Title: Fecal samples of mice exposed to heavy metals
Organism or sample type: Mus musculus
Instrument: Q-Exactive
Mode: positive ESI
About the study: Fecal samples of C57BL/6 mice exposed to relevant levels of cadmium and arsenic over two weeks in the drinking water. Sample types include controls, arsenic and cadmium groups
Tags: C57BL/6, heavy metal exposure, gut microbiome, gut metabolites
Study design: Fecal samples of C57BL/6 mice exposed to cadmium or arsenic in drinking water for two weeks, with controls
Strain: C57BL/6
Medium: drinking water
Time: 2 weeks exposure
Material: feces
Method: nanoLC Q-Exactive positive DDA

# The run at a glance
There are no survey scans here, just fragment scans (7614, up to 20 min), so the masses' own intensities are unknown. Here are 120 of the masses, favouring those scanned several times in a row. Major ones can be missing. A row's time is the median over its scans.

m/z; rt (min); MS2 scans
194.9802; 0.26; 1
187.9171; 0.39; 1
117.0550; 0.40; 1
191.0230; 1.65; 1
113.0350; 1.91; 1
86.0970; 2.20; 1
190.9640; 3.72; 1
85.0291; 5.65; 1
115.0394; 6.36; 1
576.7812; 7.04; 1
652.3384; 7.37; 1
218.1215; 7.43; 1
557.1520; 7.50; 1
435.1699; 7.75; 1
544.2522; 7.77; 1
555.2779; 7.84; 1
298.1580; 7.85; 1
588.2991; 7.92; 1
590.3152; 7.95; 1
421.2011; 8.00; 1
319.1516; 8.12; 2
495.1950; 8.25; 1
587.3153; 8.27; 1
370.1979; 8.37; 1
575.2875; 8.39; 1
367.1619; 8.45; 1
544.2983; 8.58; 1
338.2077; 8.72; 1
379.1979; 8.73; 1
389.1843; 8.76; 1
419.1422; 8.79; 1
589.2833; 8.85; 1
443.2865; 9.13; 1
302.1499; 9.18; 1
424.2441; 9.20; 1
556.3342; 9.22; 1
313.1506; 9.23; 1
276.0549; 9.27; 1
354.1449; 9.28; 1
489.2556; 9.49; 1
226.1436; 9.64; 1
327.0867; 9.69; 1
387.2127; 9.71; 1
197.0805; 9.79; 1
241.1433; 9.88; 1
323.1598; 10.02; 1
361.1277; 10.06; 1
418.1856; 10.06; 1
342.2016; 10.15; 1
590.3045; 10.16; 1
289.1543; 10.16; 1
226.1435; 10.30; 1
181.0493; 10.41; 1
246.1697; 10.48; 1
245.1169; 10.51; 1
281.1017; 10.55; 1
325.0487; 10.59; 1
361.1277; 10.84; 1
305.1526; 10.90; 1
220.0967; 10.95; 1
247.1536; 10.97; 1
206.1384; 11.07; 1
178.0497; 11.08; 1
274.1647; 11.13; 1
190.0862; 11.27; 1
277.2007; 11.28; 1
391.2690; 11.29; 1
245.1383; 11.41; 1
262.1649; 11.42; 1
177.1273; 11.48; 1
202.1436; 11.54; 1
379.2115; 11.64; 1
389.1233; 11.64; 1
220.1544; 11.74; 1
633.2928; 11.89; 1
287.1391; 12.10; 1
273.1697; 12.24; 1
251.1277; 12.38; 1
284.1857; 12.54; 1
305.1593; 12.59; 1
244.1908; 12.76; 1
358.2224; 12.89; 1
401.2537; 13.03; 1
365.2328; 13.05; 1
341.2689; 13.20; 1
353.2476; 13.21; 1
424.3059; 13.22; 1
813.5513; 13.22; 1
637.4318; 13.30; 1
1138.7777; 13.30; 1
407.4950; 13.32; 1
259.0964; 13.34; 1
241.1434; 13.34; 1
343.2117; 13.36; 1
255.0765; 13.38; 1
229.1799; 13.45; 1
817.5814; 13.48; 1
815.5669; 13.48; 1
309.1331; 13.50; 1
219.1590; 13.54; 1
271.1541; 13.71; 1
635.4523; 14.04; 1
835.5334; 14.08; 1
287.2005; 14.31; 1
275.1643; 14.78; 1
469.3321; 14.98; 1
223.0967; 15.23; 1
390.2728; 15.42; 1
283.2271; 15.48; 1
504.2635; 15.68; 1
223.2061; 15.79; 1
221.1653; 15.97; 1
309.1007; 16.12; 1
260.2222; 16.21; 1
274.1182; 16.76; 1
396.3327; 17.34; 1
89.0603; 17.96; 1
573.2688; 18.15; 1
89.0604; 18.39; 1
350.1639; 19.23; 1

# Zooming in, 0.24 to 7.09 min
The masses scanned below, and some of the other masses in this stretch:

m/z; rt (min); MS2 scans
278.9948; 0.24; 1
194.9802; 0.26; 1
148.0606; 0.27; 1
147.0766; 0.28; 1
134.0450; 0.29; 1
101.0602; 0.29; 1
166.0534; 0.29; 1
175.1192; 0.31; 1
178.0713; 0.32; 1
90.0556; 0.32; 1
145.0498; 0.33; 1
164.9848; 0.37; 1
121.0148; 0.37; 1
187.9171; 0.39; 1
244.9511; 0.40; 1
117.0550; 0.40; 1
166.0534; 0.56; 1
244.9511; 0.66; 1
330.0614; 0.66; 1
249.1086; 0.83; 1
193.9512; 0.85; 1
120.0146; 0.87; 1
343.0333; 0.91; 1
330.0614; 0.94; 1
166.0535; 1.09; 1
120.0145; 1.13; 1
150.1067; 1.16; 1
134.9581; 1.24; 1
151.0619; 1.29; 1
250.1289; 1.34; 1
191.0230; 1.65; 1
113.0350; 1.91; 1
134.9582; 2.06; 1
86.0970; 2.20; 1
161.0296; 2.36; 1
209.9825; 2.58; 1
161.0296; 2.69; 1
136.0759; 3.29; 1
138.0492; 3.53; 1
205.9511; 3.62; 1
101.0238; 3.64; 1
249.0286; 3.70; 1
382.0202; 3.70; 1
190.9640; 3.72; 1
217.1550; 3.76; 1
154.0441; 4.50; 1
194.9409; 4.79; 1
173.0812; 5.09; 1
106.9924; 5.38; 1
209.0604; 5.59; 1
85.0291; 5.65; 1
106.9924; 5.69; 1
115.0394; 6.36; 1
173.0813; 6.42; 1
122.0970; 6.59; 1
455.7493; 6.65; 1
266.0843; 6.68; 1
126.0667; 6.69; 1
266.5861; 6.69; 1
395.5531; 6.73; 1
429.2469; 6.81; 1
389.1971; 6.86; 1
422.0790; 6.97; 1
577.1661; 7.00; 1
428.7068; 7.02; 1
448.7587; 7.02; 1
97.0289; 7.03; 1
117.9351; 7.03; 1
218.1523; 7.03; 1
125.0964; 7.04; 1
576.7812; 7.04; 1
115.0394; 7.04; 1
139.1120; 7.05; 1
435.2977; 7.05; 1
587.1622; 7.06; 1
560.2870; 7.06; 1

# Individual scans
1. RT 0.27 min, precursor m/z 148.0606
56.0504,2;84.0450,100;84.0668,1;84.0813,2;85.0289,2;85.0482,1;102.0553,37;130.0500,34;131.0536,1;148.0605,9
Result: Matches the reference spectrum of glutamic acid. Formula C5H9NO4, ion [M+H]+, structure NC(CCC(=O)O)C(=O)O.
Annotated peaks: 56.0504 = C3H6N+ loss of C2H4O4 | 84.0450 = C4H6NO+ loss of CH2O2 + H2O | 85.0289 = C4H5O2+ loss of CH5NO2 | 102.0553 = C4H8NO2+ loss of CH2O2 | 130.0500 = C5H8NO3+ loss of H2O | 148.0605 = C5H10NO4+ (precursor)

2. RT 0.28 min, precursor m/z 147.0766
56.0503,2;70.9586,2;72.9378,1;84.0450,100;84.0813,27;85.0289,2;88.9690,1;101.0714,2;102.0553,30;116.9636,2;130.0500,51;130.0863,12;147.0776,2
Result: [M+H]+, C5H10N2O3, N=C(O)CCC(N)C(=O)O, Glutamine [level 2].
Annotated peaks: 56.0503 = C3H6N+ loss of C2H5NO3 | 84.0450 = C4H6NO+ loss of CH5NO2 | 85.0289 = C4H5O2+ loss of CH6N2O | 101.0714 = C4H9N2O+ loss of CH2O2 | 102.0553 = C4H8NO2+ loss of CH3NO | 130.0500 = C5H8NO3+ loss of NH3 | 147.0776 = C5H11N2O3+ (precursor)

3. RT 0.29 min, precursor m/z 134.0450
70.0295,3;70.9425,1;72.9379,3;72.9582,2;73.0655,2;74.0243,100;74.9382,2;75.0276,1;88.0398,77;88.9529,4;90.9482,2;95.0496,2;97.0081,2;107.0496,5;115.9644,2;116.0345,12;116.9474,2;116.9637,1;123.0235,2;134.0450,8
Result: [M+H]+ of C4H7NO4: Aspartic acid, NC(CC(=O)O)C(=O)O. (p = 0.96).
Candidates for C4H7NO4 [M+H]+, with the chance of each: Aspartic acid, NC(CC(=O)O)C(=O)O 0.96 | none of these 0.04
Annotated peaks: 74.0243 = C2H4NO2+ loss of C2H4O2 | 88.0398 = C3H6NO2+ loss of CH2O2 | 116.0345 = C4H6NO3+ loss of H2O | 134.0450 = C4H8NO4+ (precursor)

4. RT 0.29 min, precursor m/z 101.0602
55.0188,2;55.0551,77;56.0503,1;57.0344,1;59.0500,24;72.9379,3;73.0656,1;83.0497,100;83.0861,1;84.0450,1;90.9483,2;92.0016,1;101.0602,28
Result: The ion is C5H9O2+. (p = 1.00).
Annotated peaks: 55.0551 = C4H7+ loss of CH2O2 | 59.0500 = C3H7O+ loss of C2H2O | 83.0497 = C5H7O+ loss of H2O | 101.0602 = C5H9O2+ (precursor)

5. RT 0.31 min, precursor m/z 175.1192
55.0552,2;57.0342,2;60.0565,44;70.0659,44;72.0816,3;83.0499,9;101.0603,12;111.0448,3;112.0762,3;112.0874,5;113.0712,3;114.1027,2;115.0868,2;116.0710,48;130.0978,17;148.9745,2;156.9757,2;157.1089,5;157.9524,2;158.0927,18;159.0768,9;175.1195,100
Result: [M+H]+ of C6H14N4O2. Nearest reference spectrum Arginine, N=C(N)NCCCC(N)C(=O)O; the fit is partial, so an isomer is as likely.
Annotated peaks: 70.0659 = C4H8N+ loss of C2H7N3O2 | 72.0816 = C4H10N+ loss of C2H5N3O2 | 112.0874 = C5H10N3+ loss of CH5NO2 | 113.0712 = C5H9N2O+ loss of CH6N2O | 114.1027 = C5H12N3+ loss of CH3NO2 | 115.0868 = C5H11N2O+ loss of CH4N2O | 116.0710 = C5H10NO2+ loss of CH5N3 | 130.0978 = C5H12N3O+ loss of CH3NO | 157.1089 = C6H13N4O+ loss of H2O | 158.0927 = C6H12N3O2+ loss of NH3 | 175.1195 = C6H15N4O2+ (precursor)

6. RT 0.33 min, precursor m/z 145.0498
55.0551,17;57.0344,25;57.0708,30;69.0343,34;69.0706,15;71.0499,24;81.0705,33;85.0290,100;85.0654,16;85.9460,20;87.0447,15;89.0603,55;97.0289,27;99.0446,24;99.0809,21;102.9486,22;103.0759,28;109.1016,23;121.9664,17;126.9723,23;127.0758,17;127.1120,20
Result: The ion is C6H9O4+. (p = 1.00).
Annotated peaks: 55.0551 = C4H7+ loss of C2H2O4 | 57.0344 = C3H5O+ loss of C3H4O3 | 57.0708 = C4H9+ loss of C2O4 | 69.0343 = C4H5O+ loss of C2H4O3 | 71.0499 = C4H7O+ loss of C2H2O3 | 85.0290 = C4H5O2+ loss of C2H4O2 | 87.0447 = C4H7O2+ loss of C2H2O2 | 89.0603 = C4H9O2+ loss of C2O2 | 97.0289 = C5H5O2+ loss of CH4O2 | 99.0446 = C5H7O2+ loss of CH2O2

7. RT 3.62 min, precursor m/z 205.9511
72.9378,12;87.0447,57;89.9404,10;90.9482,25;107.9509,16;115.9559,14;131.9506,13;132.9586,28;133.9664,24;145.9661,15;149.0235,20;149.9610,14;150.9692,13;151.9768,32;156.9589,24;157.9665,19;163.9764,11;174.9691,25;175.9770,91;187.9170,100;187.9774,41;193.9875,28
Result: Likely inorganic or metal-containing ion. (p = 0.80)

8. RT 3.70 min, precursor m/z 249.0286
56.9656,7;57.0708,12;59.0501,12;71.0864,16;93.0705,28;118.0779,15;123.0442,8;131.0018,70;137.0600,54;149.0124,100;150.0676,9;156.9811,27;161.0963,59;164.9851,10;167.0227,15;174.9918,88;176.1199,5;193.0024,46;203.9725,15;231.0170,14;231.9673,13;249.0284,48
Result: Losses from the precursor: C2H7N to 203.9725. Fragments with one fitting formula: 59.0501 C3H7O+, 57.0708 C4H9+.

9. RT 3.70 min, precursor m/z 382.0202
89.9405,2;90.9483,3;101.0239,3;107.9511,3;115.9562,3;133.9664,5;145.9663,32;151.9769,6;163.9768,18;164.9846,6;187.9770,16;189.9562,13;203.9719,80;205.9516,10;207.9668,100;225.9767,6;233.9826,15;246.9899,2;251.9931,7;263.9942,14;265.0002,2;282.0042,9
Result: Likely inorganic or metal-containing ion. (p = 0.65)

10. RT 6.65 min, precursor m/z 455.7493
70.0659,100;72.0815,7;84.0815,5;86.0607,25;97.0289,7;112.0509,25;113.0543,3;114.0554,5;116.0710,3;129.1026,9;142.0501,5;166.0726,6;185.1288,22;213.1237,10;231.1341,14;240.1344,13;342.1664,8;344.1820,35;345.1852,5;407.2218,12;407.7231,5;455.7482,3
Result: Fragments with one fitting formula: 142.0501 C6H8NO3+, 112.0509 C4H6N3O+, 97.0289 C5H5O2+, 86.0607 C4H8NO+, 72.0815 C4H10N+, 70.0659 C4H8N+.

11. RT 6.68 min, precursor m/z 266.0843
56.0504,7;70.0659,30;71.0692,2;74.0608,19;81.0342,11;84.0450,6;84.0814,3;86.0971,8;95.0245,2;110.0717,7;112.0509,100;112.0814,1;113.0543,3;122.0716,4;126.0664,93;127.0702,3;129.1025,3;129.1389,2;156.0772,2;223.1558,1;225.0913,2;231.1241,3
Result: Fragments with one fitting formula: 126.0664 C5H8N3O+, 86.0971 C5H12N+, 84.0450 C4H6NO+, 81.0342 C5H5O+, 74.0608 C3H8NO+, 70.0659 C4H8N+, 56.0504 C3H6N+.

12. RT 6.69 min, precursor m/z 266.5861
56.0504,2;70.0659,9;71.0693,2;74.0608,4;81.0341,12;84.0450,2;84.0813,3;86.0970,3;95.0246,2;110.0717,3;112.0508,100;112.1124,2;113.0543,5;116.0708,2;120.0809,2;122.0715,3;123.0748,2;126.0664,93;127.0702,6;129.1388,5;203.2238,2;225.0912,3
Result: Not annotated.

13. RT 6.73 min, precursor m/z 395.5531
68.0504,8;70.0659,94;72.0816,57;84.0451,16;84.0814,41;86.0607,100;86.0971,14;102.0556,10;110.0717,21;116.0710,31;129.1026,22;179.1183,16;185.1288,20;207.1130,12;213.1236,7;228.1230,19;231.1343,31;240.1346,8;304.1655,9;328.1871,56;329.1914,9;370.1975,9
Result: Fragments with one fitting formula: 116.0710 C5H10NO2+, 102.0556 C4H8NO2+, 86.0971 C5H12N+, 86.0607 C4H8NO+, 84.0814 C5H10N+, 84.0451 C4H6NO+, 72.0816 C4H10N+, 70.0659 C4H8N+, 68.0504 C4H6N+.

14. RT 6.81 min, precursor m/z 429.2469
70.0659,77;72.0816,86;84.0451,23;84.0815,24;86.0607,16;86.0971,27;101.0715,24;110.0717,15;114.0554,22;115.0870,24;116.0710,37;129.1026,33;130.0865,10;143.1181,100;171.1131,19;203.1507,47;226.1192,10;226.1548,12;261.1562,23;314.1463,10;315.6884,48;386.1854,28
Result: Fragments with one fitting formula: 116.0710 C5H10NO2+, 115.0870 C5H11N2O+, 114.0554 C5H8NO2+, 101.0715 C4H9N2O+, 86.0971 C5H12N+, 86.0607 C4H8NO+, 84.0815 C5H10N+, 84.0451 C4H6NO+, 72.0816 C4H10N+, 70.0659 C4H8N+.

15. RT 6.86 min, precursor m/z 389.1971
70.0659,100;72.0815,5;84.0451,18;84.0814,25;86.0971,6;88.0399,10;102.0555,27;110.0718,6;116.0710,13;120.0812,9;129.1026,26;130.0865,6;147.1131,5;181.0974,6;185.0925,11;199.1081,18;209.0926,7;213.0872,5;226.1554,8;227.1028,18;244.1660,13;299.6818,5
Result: Fragments with one fitting formula: 147.1131 C6H15N2O2+, 120.0812 C8H10N+, 116.0710 C5H10NO2+, 102.0555 C4H8NO2+, 88.0399 C3H6NO2+, 86.0971 C5H12N+, 84.0814 C5H10N+, 84.0451 C4H6NO+, 72.0815 C4H10N+, 70.0659 C4H8N+. Tentative formulas, best first: C15H29N6O4S+ 0.08.

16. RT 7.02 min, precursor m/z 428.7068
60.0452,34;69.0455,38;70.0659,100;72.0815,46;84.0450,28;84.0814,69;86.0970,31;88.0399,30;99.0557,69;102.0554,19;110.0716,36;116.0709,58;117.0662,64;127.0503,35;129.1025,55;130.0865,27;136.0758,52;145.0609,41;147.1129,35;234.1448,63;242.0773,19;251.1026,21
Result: Fragments with one fitting formula: 147.1129 C6H15N2O2+, 145.0609 C5H9N2O3+, 127.0503 C5H7N2O2+, 117.0662 C4H9N2O2+, 116.0709 C5H10NO2+, 110.0716 C5H8N3+, 102.0554 C4H8NO2+, 99.0557 C4H7N2O+, 88.0399 C3H6NO2+, 86.0970 C5H12N+, 84.0814 C5H10N+, 84.0450 C4H6NO+, 72.0815 C4H10N+, 70.0659 C4H8N+, 69.0455 C3H5N2+, 60.0452 C2H6NO+.

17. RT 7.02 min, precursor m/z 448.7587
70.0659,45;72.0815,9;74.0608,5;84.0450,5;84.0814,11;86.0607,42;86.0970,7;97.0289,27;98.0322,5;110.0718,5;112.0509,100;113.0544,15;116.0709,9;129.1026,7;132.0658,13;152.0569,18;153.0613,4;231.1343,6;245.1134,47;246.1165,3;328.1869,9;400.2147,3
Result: Fragments with one fitting formula: 132.0658 C5H10NO3+, 116.0709 C5H10NO2+, 112.0509 C4H6N3O+, 97.0289 C5H5O2+, 86.0970 C5H12N+, 86.0607 C4H8NO+, 84.0814 C5H10N+, 72.0815 C4H10N+, 70.0659 C4H8N+.

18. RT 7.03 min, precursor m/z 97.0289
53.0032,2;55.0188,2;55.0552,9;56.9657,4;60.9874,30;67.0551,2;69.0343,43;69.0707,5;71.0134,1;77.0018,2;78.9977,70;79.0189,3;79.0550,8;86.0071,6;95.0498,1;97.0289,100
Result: Ion formula probably C5H5O2+. Another ion of the same compound would help confirm this.

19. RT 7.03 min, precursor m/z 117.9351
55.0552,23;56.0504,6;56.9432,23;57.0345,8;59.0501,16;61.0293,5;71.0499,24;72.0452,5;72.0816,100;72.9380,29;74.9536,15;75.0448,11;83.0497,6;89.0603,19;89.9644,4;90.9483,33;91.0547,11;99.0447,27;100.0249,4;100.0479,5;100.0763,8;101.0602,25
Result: Unknown.

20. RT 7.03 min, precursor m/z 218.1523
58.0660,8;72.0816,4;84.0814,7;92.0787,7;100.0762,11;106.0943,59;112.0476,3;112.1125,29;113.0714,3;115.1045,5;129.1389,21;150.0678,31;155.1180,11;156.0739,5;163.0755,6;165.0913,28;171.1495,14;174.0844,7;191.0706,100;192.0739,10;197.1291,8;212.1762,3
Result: Fragments with one fitting formula: 112.1125 C7H14N+, 100.0762 C5H10NO+, 84.0814 C5H10N+, 58.0660 C3H8N+.

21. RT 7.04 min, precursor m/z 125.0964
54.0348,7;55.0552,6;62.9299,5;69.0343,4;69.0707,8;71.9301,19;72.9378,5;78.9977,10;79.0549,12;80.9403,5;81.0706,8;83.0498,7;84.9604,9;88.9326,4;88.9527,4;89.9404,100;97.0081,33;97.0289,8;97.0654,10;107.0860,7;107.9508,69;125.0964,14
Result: Ion formula probably C8H13O+. Another ion of the same compound would help confirm this. Much of the strong signal is not assigned to this ion.

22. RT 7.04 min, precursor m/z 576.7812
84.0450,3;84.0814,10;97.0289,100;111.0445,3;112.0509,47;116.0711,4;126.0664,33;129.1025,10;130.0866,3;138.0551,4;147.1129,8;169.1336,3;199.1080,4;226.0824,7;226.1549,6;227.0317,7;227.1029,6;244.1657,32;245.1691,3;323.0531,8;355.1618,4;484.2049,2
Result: Fragments with one fitting formula: 147.1129 C6H15N2O2+, 126.0664 C5H8N3O+, 112.0509 C4H6N3O+, 97.0289 C5H5O2+, 84.0814 C5H10N+.

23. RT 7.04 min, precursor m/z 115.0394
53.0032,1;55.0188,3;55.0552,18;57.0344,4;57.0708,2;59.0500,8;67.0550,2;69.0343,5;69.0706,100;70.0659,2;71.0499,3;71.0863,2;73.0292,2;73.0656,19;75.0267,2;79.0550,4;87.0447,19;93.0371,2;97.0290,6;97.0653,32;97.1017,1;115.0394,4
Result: The ion is C5H7O3+. This scan alone may not settle the call. Much of the strong signal is not assigned to this ion.

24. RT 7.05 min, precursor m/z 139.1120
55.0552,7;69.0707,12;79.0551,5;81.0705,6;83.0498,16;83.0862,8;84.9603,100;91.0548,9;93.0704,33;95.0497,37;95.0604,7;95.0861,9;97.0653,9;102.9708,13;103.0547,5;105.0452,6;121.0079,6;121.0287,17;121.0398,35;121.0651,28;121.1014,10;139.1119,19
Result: The ion is C9H15O+.

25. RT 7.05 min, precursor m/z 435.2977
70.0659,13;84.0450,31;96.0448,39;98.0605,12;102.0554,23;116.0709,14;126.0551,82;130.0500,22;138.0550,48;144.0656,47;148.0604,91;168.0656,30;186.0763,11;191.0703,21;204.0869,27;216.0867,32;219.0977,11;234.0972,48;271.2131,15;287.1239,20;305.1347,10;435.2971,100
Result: Fragments with one fitting formula: 144.0656 C6H10NO3+, 130.0500 C5H8NO3+, 116.0709 C5H10NO2+, 102.0554 C4H8NO2+, 96.0448 C5H6NO+, 84.0450 C4H6NO+, 70.0659 C4H8N+.

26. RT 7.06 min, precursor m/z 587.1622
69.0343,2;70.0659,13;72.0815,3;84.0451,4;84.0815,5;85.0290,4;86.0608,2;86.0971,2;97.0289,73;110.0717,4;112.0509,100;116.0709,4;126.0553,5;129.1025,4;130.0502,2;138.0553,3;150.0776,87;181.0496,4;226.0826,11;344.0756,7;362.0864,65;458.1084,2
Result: [M+H]+ of C20H27N8O11P; a weak lead is CNc1ncnc2c1ncn2C1OC(CO)C(OP(=O)(O)OCC2OC(n3ccc(N)nc3=O)C(O)C2O)C1O or something close to it. (p = 0.51).
Candidates for C20H27N8O11P [M+H]+, with the chance of each: CNc1ncnc2c1ncn2C1OC(CO)C(OP(=O)(O)OCC2OC(n3ccc(N)nc3=O)C(O)C2O)C1O 0.18 | CNc1ncnc2c1ncn2C1OC(COP(=O)(O)OC2C(CO)OC(n3ccc(N)nc3=O)C2O)C(O)C1O (in silico) 0.03 | none of these 0.79
Annotated peaks: 70.0659 = C4H8N+ | 84.0815 = C5H10N+ | 97.0289 = C5H5O2+ | 112.0509 = C4H6N3O+ | 116.0709 = C5H10NO2+ | 126.0553 = C6H8NO2+

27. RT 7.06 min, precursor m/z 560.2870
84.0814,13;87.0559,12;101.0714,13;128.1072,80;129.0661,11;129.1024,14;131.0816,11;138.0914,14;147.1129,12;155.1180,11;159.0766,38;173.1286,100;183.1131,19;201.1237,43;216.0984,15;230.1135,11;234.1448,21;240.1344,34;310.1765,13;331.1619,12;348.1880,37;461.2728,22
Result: Fragments with one fitting formula: 159.0766 C6H11N2O3+, 147.1129 C6H15N2O2+, 131.0816 C5H11N2O2+, 129.0661 C5H9N2O2+, 101.0714 C4H9N2O+, 87.0559 C3H7N2O+, 84.0814 C5H10N+.

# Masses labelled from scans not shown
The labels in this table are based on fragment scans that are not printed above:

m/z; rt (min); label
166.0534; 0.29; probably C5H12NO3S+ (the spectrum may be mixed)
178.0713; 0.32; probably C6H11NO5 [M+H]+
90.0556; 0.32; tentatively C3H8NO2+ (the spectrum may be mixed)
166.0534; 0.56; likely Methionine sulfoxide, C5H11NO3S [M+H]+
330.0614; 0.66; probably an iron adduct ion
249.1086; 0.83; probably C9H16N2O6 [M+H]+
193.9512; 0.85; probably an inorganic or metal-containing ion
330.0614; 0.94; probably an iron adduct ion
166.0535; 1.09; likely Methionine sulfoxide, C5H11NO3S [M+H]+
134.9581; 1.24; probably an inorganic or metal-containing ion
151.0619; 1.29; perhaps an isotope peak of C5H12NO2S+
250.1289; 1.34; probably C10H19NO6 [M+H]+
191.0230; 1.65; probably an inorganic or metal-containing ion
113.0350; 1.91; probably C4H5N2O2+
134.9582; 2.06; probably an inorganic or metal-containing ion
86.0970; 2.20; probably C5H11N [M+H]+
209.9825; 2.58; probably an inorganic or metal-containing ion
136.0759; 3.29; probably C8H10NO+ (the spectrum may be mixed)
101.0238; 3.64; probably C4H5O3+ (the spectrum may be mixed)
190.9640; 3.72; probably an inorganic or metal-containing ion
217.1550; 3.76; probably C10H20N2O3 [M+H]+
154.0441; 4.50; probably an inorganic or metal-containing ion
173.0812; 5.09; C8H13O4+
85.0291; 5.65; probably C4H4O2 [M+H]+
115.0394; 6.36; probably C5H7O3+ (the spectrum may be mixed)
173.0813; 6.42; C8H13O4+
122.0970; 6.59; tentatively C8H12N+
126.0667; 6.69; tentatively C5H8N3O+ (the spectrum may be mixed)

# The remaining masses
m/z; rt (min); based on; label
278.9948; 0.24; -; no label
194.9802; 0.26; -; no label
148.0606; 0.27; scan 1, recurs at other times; putatively glutamic acid, C5H9NO4 [M+H]+ (perhaps background, or a peak's tail)
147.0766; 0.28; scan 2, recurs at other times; putatively Glutamine, C5H10N2O3 [M+H]+ (perhaps background, or a peak's tail)
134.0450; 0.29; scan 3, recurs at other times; Aspartic acid, C4H7NO4 [M+H]+ (perhaps background, or a peak's tail)
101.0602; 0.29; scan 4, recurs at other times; C5H9O2+ (perhaps background, or a peak's tail)
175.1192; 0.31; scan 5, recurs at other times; tentatively Arginine or an isomer, C6H14N4O2 [M+H]+ (perhaps background, or a peak's tail)
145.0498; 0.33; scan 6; C6H9O4+
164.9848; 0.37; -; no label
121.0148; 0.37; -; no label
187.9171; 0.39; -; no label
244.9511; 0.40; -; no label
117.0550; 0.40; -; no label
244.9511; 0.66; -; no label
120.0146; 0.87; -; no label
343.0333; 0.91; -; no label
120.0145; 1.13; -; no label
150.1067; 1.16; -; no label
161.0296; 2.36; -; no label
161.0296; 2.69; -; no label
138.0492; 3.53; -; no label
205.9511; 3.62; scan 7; probably an inorganic or metal-containing ion
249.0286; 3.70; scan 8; no label
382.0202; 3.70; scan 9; probably an inorganic or metal-containing ion
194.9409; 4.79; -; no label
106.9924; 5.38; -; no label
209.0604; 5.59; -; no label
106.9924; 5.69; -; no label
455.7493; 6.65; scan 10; no label
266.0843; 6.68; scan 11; no label
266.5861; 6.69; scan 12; no label
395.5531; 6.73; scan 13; no label
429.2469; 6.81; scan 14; no label
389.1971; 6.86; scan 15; no label
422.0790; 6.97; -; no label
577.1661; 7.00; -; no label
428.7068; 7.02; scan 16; no label
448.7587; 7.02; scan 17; no label
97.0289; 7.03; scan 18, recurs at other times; tentatively C5H5O2+ (perhaps background, or a peak's tail)
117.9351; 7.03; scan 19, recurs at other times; no label (perhaps background, or a peak's tail)
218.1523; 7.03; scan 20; no label
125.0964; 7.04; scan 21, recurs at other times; tentatively C8H13O+ (the spectrum may be mixed) (perhaps background, or a peak's tail)
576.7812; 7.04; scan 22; no label
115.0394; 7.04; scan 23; probably C5H7O3+ (the spectrum may be mixed)
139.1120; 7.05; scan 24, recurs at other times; probably C9H15O+ (perhaps background, or a peak's tail)
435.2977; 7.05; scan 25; no label
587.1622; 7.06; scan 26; tentatively CNc1ncnc2c1ncn2C1OC(CO)C(OP(=O)(O)OCC2OC(n3ccc(N)nc3=O)C(O)C2O)C1O or an isomer, C20H27N8O11P [M+H]+
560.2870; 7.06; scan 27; no label